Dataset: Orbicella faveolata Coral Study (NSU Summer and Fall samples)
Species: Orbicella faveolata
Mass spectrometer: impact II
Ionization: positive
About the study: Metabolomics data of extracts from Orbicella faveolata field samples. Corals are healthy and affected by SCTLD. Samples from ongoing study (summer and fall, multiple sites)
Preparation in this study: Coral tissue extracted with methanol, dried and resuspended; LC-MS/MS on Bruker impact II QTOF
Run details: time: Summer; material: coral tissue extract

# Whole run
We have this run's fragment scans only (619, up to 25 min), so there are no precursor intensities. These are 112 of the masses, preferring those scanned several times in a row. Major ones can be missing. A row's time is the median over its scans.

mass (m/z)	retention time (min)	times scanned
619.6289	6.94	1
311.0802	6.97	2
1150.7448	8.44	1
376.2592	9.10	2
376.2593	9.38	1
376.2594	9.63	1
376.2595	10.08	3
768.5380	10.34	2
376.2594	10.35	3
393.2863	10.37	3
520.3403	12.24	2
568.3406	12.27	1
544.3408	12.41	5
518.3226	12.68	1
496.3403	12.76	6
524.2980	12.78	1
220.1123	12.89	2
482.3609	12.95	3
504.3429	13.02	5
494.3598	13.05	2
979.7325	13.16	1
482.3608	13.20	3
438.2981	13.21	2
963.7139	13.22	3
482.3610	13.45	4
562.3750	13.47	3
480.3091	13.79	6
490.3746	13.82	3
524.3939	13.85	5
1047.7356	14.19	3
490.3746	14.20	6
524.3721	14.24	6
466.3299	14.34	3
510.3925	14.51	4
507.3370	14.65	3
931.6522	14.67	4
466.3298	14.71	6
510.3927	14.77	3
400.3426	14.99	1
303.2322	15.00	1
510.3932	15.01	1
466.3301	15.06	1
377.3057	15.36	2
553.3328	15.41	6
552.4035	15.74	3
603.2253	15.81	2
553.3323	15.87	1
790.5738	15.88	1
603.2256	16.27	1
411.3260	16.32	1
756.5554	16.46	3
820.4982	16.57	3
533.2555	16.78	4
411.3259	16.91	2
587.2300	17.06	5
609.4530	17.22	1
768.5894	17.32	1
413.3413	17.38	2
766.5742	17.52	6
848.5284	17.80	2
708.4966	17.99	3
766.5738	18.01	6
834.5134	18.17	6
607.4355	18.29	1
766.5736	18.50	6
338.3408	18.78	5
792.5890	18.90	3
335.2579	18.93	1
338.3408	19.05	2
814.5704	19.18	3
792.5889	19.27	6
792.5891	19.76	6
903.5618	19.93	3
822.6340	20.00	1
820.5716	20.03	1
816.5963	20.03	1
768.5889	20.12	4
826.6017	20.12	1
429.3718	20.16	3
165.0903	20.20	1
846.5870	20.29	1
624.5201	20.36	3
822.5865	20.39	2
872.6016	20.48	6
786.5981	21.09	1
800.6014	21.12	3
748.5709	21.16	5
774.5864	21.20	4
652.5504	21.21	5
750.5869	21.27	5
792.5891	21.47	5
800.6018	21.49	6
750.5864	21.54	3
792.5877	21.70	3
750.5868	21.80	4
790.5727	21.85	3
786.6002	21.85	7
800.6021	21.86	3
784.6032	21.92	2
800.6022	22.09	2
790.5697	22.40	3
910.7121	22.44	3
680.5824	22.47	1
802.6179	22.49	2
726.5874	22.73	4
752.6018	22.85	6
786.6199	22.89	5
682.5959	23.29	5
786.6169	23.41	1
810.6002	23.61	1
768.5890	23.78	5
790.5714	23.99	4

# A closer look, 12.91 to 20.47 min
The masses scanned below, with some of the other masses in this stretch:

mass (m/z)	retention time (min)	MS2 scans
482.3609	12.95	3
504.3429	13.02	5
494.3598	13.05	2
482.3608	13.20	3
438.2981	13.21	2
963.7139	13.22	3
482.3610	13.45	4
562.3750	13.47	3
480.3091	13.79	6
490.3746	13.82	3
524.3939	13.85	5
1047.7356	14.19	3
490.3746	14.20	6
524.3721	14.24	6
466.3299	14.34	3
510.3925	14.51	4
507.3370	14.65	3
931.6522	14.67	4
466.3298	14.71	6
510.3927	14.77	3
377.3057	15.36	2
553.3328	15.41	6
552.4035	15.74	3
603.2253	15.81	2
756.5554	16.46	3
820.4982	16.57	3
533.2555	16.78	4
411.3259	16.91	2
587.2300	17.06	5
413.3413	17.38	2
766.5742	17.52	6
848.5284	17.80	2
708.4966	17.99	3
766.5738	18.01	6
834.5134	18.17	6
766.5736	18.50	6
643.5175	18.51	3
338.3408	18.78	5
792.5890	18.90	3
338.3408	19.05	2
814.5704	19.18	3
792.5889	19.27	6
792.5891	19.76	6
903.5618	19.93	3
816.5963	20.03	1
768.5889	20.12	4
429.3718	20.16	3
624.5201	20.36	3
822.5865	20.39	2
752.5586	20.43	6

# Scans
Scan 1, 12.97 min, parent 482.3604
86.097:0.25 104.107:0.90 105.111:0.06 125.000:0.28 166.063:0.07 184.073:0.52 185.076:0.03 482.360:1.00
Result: Lipid LPC O-16:0 (C24H52NO6P, [M+H]+), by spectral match.

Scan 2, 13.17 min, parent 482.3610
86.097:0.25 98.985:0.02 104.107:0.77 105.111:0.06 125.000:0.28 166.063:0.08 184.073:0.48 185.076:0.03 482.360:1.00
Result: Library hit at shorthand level: LPC O-16:0 | C24H52NO6P | [M+H]+.

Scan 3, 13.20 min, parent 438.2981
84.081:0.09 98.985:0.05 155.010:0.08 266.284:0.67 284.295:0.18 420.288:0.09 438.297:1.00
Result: [M+H]+ of LPE O-16:1, C21H44NO6P; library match, given at the level the spectrum supports. The chain is known only by its carbons and double bonds.

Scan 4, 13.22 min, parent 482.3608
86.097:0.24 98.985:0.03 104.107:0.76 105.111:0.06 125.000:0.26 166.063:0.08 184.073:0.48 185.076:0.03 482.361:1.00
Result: LPC O-16:0, C24H52NO6P, [M+H]+ (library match).

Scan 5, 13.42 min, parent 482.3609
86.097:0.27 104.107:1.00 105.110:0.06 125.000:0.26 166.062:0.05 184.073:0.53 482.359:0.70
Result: Lipid LPC O-16:0 (C24H52NO6P, [M+H]+), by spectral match. Branching and the place of the chain on the backbone are not determined.

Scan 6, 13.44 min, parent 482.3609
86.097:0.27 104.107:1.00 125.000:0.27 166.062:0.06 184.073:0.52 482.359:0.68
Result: C24H52NO6P, seen as [M+H]+: LPC O-16:0. The spectrum gives chain length, not branching or attachment site.

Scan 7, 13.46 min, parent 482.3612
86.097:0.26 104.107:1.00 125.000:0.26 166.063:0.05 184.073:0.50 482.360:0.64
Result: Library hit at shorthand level: LPC O-16:0 | C24H52NO6P | [M+H]+.

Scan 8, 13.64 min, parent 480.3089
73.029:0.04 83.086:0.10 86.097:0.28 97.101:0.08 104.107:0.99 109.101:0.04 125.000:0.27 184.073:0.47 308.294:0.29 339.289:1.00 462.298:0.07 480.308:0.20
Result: Composition C23H47NO7P+; not identified further. (p = 1.00)

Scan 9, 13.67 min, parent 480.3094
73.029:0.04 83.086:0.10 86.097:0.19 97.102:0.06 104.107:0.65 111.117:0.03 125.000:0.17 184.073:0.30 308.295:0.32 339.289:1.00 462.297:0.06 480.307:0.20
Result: Composition C23H47NO7P+; not identified further. (p = 1.00)

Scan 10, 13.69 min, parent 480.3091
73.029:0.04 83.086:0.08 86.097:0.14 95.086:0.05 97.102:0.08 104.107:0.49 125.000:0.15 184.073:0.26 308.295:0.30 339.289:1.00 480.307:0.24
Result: Composition C23H47NO7P+; not identified further. (p = 1.00)

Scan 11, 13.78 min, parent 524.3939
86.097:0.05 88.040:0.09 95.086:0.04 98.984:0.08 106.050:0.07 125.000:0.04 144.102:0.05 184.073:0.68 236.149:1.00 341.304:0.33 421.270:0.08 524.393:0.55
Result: Lipid: LDGTS 20:3 (C30H53NO6, [M+H]+).

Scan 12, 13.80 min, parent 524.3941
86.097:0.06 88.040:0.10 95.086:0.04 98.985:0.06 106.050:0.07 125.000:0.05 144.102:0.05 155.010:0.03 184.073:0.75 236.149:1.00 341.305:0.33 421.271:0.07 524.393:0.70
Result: LDGTS 20:3, C30H53NO6, [M+H]+; lyso-DGTS or lyso-DGTA betaine lipid by its class-specific fragments.

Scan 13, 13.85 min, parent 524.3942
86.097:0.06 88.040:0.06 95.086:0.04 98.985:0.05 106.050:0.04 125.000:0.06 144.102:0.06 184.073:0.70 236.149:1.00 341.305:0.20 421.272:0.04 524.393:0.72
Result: [M+H]+ of LDGTS 20:3, C30H53NO6 (rule-based lipid annotation).

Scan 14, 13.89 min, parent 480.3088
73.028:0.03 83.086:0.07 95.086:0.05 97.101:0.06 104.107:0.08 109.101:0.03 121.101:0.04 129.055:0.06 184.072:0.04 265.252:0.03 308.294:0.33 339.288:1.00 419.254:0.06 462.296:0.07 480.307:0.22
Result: Lipid: LPE 18:1 (C23H46NO7P, [M+H]+).

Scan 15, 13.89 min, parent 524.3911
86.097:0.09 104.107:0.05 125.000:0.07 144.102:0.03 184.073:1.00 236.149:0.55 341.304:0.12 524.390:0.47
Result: lyso-DGTS or lyso-DGTA betaine lipid; LDGTS 20:3; C30H53NO6; [M+H]+. The chain is known only by its carbons and double bonds.

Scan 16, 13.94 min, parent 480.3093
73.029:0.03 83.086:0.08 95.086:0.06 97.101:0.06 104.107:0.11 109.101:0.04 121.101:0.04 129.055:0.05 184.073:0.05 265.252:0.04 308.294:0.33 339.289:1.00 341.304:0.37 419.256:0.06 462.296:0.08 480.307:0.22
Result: Composition C23H47NO7P+; not identified further. (p = 1.00)

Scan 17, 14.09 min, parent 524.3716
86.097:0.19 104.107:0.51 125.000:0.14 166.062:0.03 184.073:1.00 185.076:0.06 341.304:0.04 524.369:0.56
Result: Lipid: LPC 18:0 (C26H54NO7P, [M+H]+).

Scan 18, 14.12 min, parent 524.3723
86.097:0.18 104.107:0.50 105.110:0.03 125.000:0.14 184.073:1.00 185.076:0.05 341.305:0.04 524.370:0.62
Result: Lipid: LPC 18:0 (C26H54NO7P, [M+H]+).

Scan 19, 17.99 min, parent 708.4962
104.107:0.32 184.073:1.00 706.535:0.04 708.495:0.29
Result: Tentatively the lipid LPC 32:6 (C40H70NO7P, [M+H]+). This scan alone may not settle the call. (p = 0.62)

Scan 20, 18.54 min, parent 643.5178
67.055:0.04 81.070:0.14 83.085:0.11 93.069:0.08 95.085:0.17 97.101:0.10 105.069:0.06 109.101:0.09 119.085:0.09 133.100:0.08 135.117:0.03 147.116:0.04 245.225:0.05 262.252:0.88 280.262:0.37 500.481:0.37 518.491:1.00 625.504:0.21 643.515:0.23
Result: Likely formula C36H71N2O5P ([M+H]+, ion C36H72N2O5P+). (p = 0.73).
Ranked candidates for C36H71N2O5P [M+H]+: CCCCCCCCCC=CCCC=CC(O)C(COP(=O)(O)CCN)NC(=O)CCCCCCCCCCCCCCC (0.57) | other (0.43)

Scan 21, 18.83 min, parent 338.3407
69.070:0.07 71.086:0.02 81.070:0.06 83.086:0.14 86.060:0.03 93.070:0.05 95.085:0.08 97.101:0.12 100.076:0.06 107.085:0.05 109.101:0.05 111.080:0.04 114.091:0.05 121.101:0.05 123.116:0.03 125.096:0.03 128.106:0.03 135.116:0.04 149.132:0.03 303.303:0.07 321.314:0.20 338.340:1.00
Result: Likely formula C22H43NO ([M+H]+, ion C22H44NO+). (p = 0.95) Likely class: Fatty Acyls.

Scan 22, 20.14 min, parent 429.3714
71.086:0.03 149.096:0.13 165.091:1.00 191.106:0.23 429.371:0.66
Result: Composition C29H49O2+; not identified further. (p = 0.93)

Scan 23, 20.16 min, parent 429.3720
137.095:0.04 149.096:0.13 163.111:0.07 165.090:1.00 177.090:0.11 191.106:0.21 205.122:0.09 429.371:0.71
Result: Composition C29H49O2+; not identified further. (p = 0.98). Likely class: Prenol lipids.
Ranked candidates for C29H48O2 [M+H]+: Cc1c(C)c2c(c(C)c1O)CCC(C)(C=CCC(C)CCCC(C)CCCC(C)C)O2 (0.26) | other (0.74)

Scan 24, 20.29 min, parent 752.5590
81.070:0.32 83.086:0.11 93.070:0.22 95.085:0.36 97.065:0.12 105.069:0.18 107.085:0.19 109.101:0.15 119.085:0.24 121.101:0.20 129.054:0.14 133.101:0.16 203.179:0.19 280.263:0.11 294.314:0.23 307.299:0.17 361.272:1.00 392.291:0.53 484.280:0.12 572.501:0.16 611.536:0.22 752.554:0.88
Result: C43H78NO7P, [M+H]+: PE O-38:5 or an isomer (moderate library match). Only the total of carbons and double bonds is known.

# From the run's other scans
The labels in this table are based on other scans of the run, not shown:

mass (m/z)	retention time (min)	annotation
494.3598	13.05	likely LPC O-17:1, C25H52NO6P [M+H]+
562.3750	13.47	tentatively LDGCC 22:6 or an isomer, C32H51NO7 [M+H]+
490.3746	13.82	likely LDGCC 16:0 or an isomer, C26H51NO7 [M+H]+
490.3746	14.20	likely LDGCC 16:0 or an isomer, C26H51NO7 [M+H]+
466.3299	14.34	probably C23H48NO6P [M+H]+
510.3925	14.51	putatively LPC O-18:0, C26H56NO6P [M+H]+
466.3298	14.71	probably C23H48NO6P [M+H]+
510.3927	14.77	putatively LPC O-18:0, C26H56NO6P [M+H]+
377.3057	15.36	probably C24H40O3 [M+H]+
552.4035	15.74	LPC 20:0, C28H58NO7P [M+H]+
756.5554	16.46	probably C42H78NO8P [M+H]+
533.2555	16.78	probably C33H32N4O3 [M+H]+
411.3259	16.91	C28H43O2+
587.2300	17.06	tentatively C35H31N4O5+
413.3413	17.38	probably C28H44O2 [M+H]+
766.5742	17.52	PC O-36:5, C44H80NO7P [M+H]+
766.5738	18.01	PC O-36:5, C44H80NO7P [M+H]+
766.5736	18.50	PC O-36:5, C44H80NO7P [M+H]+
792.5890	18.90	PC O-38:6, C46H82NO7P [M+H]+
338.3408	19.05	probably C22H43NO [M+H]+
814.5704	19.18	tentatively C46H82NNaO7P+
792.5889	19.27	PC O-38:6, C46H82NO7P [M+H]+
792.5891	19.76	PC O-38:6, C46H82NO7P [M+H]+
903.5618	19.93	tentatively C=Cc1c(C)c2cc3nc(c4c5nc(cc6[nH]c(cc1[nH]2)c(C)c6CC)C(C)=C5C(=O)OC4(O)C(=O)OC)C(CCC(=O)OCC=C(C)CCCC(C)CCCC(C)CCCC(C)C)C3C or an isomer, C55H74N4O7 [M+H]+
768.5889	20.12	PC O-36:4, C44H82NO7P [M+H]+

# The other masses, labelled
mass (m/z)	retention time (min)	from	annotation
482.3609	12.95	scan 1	putatively LPC O-16:0, C24H52NO6P [M+H]+
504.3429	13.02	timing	probably [M+Na]+ of the molecule that gives 482.3609 (putatively LPC O-16:0)
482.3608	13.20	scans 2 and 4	putatively LPC O-16:0, C24H52NO6P [M+H]+
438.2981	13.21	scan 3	putatively LPE O-16:1, C21H44NO6P [M+H]+
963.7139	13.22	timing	probably [2M+H]+ of the molecule that gives 482.3608 (putatively LPC O-16:0)
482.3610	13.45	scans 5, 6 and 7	putatively LPC O-16:0, C24H52NO6P [M+H]+
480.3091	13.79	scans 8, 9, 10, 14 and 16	LPE 18:1, C23H46NO7P [M+H]+
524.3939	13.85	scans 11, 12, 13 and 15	LDGTS 20:3, C30H53NO6 [M+H]+
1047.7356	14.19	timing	probably [2M+H]+ of the molecule that gives 524.3721 (LPC 18:0)
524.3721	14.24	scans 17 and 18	LPC 18:0, C26H54NO7P [M+H]+
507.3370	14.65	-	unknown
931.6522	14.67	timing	probably [2M+H]+ of the molecule that gives 466.3298 (C23H48NO6P)
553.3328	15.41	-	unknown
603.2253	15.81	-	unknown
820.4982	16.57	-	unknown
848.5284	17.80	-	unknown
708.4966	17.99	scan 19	tentatively LPC 32:6, C40H70NO7P [M+H]+
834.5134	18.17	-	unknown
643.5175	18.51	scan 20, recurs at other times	probably C36H71N2O5P [M+H]+ (perhaps background, or a peak's tail)
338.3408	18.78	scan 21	probably C22H43NO [M+H]+
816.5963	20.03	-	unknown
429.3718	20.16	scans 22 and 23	C29H49O2+
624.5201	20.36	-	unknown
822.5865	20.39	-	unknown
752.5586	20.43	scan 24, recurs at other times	tentatively PE O-38:5 or an isomer, C43H78NO7P [M+H]+ (perhaps background, or a peak's tail)

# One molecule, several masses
- At 12.95 min, 2 masses probably come from one molecule, putatively LPC O-16:0 (C24H52NO6P): 482.3609 [M+H]+ and 504.3429 [M+Na]+.
- At 13.20 min, 2 masses probably come from one molecule, putatively LPC O-16:0 (C24H52NO6P): 482.3608 [M+H]+ and 963.7139 [2M+H]+.
- At 14.24 min, 2 masses probably come from one molecule, LPC 18:0 (C26H54NO7P): 524.3721 [M+H]+ and 1047.7356 [2M+H]+.
- At 14.71 min, 2 masses probably come from one molecule, C23H48NO6P: 466.3298 [M+H]+ and 931.6522 [2M+H]+.